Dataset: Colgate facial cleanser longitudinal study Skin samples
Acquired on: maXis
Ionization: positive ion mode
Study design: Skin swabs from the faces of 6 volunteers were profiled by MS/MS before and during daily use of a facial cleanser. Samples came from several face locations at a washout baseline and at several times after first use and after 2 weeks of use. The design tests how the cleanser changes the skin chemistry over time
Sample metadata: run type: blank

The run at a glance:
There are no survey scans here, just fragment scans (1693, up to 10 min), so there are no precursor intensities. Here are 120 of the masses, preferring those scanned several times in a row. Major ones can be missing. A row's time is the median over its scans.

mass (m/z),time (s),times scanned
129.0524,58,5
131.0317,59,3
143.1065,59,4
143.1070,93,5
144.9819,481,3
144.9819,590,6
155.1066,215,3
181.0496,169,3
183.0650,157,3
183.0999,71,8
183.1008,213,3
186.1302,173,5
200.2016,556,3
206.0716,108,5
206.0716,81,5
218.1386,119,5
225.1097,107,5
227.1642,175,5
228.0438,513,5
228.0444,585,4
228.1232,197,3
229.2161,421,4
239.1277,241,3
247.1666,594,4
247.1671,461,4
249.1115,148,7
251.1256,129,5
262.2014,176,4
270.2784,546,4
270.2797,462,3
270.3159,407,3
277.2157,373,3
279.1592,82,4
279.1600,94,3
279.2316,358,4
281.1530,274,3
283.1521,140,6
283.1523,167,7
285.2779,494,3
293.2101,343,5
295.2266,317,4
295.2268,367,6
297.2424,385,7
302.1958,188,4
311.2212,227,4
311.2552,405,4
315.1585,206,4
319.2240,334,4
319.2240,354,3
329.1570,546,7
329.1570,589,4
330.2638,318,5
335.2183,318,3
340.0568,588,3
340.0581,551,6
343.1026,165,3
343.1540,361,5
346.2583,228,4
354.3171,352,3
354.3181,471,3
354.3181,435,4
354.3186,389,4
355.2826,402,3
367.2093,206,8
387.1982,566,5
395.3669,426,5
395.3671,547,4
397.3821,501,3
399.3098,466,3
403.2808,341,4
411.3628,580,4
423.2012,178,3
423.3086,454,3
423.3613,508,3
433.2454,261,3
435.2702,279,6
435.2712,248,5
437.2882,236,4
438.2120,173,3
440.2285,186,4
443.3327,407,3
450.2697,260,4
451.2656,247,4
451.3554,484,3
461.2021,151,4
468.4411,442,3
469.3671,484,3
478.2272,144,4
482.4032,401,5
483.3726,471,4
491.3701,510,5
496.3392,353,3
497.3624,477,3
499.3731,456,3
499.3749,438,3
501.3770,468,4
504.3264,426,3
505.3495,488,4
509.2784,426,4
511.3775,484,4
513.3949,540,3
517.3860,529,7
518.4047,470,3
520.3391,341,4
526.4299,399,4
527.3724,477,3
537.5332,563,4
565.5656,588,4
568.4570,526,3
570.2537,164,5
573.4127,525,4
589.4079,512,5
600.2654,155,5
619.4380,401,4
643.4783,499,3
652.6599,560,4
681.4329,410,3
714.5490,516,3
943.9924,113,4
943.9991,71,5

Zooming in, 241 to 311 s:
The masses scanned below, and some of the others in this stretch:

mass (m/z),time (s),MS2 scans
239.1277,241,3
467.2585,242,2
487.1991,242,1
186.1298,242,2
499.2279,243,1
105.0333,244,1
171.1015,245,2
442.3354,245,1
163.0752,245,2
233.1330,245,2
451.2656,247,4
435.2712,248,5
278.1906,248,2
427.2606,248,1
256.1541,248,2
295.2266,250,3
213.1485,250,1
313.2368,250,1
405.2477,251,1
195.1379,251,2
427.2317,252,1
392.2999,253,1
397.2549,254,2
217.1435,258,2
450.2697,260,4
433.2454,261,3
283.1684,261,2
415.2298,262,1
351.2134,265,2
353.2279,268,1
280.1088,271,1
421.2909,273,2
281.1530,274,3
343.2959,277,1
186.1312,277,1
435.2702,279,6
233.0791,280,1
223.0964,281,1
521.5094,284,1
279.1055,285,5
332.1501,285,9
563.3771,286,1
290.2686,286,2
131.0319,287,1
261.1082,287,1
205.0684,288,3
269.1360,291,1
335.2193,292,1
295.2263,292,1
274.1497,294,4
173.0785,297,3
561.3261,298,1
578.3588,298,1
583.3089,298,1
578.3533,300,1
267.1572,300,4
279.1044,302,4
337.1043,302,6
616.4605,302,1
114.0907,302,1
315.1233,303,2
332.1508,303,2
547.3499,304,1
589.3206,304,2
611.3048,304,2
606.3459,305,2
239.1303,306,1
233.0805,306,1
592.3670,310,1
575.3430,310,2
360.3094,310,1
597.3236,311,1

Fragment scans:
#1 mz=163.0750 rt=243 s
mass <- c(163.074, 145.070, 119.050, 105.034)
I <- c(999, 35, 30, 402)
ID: Ion formula C10H11O2+; adduct and structure open. May be an in-source fragment. (p = 1.00).
Peak formulas, by exact mass:
- 105.034 C7H5O+ (C3H6O lost)
- 163.074 C10H11O2+ (precursor)

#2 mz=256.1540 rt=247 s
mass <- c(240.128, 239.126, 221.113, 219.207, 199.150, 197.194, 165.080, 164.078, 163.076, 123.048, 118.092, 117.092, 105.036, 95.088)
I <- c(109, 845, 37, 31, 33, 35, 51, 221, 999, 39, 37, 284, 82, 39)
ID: Ion formula C13H22NO4+; adduct and structure open. This ion alone may not settle the call. (p = 0.98).
Peak formulas, by exact mass:
- 117.092 C6H13O2+
- 163.076 C10H11O2+
- 239.126 C13H19O4+ (NH3 lost)

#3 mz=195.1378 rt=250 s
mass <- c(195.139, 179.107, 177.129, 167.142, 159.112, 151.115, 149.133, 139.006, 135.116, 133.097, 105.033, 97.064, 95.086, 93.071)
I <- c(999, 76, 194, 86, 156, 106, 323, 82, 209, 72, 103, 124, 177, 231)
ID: Ion formula C12H19O2+; adduct and structure open. (p = 1.00).
Peak formulas, by exact mass:
- 93.071 C7H9+
- 95.086 C7H11+
- 97.064 C6H9O+ (C6H10O lost)
- 105.033 C7H5O+
- 135.116 C10H15+ (C2H4O2 lost)
- 149.133 C11H17+ (CH2O2 lost)
- 167.142 C11H19O+ (CO lost)
- 179.107 C11H15O2+ (CH4 lost)
- 195.139 C12H19O2+ (precursor)

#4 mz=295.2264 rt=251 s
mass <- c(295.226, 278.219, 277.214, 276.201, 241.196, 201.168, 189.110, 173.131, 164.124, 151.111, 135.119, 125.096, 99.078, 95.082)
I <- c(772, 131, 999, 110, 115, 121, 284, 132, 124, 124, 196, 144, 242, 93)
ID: Ion formula C18H31O3+; adduct and structure open. (p = 1.00).
Peak formulas, by exact mass:
- 125.096 C8H13O+
- 151.111 C10H15O+
- 241.196 C18H25+ (3 H2O lost)
- 277.214 C18H29O2+ (H2O lost)
- 295.226 C18H31O3+ (precursor)

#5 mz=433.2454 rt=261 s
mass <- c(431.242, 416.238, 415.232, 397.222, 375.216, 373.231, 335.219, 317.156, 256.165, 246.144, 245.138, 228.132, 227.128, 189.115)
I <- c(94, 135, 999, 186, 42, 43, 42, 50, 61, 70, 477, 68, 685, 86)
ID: Best ion formula, uncertain: C21H37O9+.
Peak formulas, by exact mass:
- 227.128 C12H19O4+
- 245.138 C12H21O5+
- 335.219 C20H31O4+
- 397.222 C21H33O7+ (2 H2O lost)
- 415.232 C21H35O8+ (H2O lost)

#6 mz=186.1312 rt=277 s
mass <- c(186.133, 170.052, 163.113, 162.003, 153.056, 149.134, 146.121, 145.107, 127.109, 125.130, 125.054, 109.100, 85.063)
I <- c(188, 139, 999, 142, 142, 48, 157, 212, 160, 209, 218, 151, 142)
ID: Formula: undetermined. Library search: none.

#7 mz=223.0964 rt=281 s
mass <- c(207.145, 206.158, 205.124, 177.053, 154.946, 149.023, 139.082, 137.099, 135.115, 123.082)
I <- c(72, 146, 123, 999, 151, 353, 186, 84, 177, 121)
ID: Ion C12H15O4+, likely [M+H]+ of C12H14O4; structure open. (p = 0.97).
Peak formulas, by exact mass:
- 149.023 C8H5O3+ (C4H10O lost)
- 177.053 C10H9O3+ (C2H6O lost)
Chance of each structure for C12H14O4 [M+H]+:
- Diethyl phthalate, CCOC(=O)c1ccccc1C(=O)OCC, p=47%
- something else, p=53%

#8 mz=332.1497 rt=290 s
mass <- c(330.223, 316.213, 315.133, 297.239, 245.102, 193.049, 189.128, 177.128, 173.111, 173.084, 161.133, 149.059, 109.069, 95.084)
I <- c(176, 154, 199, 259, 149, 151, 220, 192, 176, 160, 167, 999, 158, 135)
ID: Best ion formula, uncertain: C18H22NO5+. (p = 0.57).
Peak formulas, by exact mass:
- 149.059 C9H9O2+
- 161.133 C12H17+
- 177.128 C12H17O+
- 189.128 C13H17O+
- 193.049 C10H9O4+
Chance of each structure for C18H18O5 [M+NH4]+:
- Diethylene glycol dibenzoate, O=C(OCCOCCOC(=O)c1ccccc1)c1ccccc1, p=18%
- something else, p=82%

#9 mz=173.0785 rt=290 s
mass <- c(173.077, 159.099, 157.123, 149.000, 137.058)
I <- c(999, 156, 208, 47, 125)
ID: Best ion formula, uncertain: C6H14NaO4+. A better scan would help confirm this.

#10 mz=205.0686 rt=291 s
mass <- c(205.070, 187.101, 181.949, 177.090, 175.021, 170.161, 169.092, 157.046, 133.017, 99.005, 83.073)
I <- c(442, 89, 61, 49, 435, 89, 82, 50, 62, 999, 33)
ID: Best ion formula, uncertain: C6H14NaO6+. A better scan would help confirm this. (p = 0.87).
Peak formulas, by exact mass:
- 99.005 C2H4NaO3+
- 157.046 C5H10NaO4+ (CH4O2 lost)
- 175.021 C4H8NaO6+ (C2H6 lost)
- 205.070 C6H14NaO6+ (precursor)

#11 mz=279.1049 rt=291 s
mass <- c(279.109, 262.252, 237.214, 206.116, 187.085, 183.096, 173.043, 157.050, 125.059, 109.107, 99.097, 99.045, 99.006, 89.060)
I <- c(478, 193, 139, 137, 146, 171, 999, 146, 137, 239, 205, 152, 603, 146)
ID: Low-mass fragments fit 99.045 C5H7O2+, 89.060 C4H9O2+. Formula: undetermined. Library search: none.

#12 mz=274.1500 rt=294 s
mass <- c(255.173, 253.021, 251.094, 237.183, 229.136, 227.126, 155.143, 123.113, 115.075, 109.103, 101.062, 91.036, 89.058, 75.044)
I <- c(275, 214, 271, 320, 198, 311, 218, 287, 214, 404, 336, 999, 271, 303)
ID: Low-mass fragments fit 75.044 C3H7O2+. Formula: undetermined. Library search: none.

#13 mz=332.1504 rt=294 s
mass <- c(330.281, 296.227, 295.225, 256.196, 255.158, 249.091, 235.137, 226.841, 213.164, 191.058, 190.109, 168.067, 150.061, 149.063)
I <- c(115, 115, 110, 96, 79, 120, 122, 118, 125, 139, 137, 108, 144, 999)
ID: Best ion formula, uncertain: C18H22NO5+. A better scan would help confirm this. Much of the strong signal is not assigned to this ion.

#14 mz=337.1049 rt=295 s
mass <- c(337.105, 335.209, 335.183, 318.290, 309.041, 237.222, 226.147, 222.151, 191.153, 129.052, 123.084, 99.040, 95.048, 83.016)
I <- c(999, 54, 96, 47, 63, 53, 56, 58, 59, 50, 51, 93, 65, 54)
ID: Ion formula C18H18NaO5+; adduct and structure open. This ion alone may not settle the call.

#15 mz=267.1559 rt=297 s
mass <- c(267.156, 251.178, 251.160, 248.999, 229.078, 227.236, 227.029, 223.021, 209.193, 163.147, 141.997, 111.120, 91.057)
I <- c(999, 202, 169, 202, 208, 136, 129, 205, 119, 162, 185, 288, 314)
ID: Best ion formula, uncertain: C13H24NaO4+. A better scan would help confirm this.

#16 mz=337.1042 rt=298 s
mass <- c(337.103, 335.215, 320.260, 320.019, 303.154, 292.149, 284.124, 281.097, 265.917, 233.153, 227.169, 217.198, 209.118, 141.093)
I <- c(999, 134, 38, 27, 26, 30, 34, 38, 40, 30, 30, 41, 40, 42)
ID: Best ion formula, uncertain: C18H18NaO5+. This ion alone may not settle the call.

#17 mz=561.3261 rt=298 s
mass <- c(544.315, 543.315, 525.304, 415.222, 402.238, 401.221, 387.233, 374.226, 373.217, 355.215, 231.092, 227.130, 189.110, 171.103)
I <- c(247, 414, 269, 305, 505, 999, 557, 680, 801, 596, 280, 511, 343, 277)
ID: Ion formula C28H49O11+; adduct and structure open. A better scan would help confirm this. Much of the strong signal is not assigned to this ion.

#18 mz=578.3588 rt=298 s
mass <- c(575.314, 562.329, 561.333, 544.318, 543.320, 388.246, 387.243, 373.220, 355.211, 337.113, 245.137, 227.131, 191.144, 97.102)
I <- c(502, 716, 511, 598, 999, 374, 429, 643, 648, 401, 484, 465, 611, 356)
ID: Precursor loses NH3 to 561.333, H2O + NH3 to 543.320. Low-mass fragments fit 97.102 C7H13+. Candidate ion formulas, none certain: C31H52N3O5S+, score 0.15. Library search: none.

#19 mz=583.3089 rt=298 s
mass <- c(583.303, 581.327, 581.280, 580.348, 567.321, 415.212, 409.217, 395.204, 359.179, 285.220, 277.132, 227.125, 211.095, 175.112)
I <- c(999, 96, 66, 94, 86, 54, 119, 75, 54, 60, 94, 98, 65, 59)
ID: Ion formula C28H48NaO11+; adduct and structure open. This ion alone may not settle the call.

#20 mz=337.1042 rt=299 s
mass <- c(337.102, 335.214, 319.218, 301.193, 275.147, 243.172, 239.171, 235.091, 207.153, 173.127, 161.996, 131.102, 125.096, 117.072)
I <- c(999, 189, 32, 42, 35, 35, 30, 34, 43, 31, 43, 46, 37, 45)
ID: Best ion formula, uncertain: C18H18NaO5+. This ion alone may not settle the call.

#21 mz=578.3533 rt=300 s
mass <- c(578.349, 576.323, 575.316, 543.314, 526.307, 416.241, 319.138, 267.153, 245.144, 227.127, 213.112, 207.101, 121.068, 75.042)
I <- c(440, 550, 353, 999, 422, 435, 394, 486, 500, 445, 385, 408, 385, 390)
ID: Best ion formula, uncertain: C28H52NO11+. This ion alone may not settle the call.

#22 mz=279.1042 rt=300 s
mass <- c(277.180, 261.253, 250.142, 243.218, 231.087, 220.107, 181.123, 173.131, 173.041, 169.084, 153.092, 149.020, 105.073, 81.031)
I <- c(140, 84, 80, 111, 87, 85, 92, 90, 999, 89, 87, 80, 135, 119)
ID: Low-mass fragments fit 153.092 C9H13O2+. Candidate ion formulas, none certain: C15H19O3S+, score 0.23. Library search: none.

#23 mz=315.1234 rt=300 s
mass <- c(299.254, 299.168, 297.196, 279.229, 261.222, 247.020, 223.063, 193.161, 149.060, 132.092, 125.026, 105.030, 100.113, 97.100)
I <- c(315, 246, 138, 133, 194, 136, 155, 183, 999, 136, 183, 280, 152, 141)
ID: [M+H]+ of C18H18O5, probably Diethylene glycol dibenzoate, O=C(OCCOCCOC(=O)c1ccccc1)c1ccccc1. Much of the strong signal is not assigned to this ion.

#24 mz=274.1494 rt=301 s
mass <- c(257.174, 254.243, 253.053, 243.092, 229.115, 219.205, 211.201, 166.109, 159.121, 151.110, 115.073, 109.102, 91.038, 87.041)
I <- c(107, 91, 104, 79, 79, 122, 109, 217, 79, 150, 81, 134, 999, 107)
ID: Low-mass fragments fit 109.102 C8H13+. Formula: undetermined. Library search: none.

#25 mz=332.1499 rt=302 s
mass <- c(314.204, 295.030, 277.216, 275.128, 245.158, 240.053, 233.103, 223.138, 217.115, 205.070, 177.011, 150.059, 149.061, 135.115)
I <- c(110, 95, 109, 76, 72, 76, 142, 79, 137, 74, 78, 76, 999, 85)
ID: Best ion formula, uncertain: C18H22NO5+. (p = 0.59).
Peak formulas, by exact mass:
- 149.061 C9H9O2+
- 275.128 C16H19O4+ (C2H3NO lost)

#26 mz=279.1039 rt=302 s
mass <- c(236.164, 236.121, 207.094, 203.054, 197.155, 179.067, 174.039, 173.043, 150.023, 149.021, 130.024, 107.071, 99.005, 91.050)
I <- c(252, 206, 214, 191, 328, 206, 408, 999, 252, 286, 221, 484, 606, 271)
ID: Low-mass fragments fit 107.071 C4H11O3+. Formula: undetermined. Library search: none.

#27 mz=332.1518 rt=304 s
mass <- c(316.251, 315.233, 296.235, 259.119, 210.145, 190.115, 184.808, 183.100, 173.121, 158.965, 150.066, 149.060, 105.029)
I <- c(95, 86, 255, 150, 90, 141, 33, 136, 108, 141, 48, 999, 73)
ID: Best ion formula, uncertain: C15H26NO5S+. A better scan would help confirm this. (p = 0.79).
Peak formulas, by exact mass:
- 149.060 C9H9O2+

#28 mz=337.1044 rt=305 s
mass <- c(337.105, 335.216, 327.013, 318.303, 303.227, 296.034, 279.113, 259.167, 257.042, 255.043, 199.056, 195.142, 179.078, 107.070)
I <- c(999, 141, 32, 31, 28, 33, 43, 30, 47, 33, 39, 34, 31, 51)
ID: Best ion formula, uncertain: C18H18NaO5+. This ion alone may not settle the call.

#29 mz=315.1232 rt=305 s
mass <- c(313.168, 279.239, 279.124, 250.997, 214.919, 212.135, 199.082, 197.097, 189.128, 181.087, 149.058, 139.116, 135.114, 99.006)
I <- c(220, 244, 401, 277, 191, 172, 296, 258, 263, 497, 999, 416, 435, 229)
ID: Best ion formula, uncertain: C18H19O5+. A better scan would help confirm this.

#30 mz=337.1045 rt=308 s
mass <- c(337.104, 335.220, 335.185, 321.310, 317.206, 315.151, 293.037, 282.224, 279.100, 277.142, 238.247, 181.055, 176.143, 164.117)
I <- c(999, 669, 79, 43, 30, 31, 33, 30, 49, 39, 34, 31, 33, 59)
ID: Best ion formula, uncertain: C18H18NaO5+. This ion alone may not settle the call.

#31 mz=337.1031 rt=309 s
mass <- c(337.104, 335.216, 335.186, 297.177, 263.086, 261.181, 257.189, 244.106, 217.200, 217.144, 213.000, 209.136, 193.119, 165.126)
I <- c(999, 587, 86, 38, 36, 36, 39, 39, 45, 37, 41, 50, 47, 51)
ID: Best ion formula, uncertain: C18H18NaO5+. This ion alone may not settle the call.

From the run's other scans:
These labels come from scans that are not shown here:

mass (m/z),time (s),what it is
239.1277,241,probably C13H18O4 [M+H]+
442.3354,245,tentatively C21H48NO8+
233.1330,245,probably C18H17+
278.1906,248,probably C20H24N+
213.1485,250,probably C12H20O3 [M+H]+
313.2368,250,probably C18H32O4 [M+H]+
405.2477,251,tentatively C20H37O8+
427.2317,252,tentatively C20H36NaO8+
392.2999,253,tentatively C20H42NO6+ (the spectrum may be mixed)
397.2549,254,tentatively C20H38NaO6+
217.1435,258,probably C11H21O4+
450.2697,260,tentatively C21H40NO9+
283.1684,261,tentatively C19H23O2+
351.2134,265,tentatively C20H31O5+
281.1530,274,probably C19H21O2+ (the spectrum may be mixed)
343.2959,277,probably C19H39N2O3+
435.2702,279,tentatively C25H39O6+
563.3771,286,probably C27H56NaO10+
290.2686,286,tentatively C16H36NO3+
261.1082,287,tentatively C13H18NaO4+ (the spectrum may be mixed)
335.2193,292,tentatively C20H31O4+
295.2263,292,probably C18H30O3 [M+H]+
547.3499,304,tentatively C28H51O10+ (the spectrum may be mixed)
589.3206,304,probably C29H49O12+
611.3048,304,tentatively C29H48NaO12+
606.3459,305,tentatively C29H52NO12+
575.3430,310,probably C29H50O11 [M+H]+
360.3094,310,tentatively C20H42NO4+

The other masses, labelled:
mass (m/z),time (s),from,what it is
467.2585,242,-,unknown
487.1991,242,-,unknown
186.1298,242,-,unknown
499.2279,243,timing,probably [2M+Na]+ of the molecule that gives 239.1277 (C13H18O4)
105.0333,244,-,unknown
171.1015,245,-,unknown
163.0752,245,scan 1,C10H11O2+
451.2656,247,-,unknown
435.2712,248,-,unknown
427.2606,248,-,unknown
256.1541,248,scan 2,probably C13H22NO4+
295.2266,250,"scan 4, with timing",probably [M+H-H2O]+ of the molecule that gives 313.2368 (C18H32O4)
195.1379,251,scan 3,C12H19O2+
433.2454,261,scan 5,tentatively C21H37O9+
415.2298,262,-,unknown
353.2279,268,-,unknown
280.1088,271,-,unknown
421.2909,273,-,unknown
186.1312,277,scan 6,unknown
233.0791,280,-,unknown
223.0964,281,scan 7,probably C12H14O4 [M+H]+
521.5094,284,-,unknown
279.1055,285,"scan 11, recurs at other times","unknown (perhaps background, or a peak's tail)"
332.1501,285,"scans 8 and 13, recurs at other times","tentatively C18H22NO5+ (perhaps background, or a peak's tail)"
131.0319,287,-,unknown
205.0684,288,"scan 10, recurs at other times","tentatively C6H14NaO6+ (perhaps background, or a peak's tail)"
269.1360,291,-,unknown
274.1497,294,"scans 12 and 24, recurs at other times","unknown (perhaps background, or a peak's tail)"
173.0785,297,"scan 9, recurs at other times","tentatively C6H14NaO4+ (perhaps background, or a peak's tail)"
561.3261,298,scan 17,probably C28H49O11+ (the spectrum may be mixed)
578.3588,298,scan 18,unknown
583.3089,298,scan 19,probably C28H48NaO11+
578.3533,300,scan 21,tentatively C28H52NO11+
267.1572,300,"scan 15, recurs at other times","tentatively C13H24NaO4+ (perhaps background, or a peak's tail)"
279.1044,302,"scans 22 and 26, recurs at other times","unknown (perhaps background, or a peak's tail)"
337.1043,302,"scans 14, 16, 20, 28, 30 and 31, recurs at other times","probably C18H18NaO5+ (perhaps background, or a peak's tail)"
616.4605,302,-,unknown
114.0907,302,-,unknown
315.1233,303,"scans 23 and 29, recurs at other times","likely Diethylene glycol dibenzoate, C18H18O5 [M+H]+ (the spectrum may be mixed), usually a lab contaminant (perhaps background, or a peak's tail)"
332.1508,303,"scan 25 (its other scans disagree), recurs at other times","tentatively C18H22NO5+ (perhaps background, or a peak's tail)"
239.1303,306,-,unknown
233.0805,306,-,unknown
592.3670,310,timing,probably [M+NH4]+ of the molecule that gives 575.3430 (C29H50O11)
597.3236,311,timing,probably [M+Na]+ of the molecule that gives 575.3430 (C29H50O11)

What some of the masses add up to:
- At 241 s, 2 masses probably come from one molecule, C13H18O4: 239.1277 [M+H]+ and 499.2279 [2M+Na]+.
- At 250 s, 2 masses probably come from one molecule, C18H32O4: 313.2368 [M+H]+ and 295.2266 [M+H-H2O]+.
- At 310 s, 3 masses probably come from one molecule, C29H50O11: 575.3430 [M+H]+, 597.3236 [M+Na]+ and 592.3670 [M+NH4]+.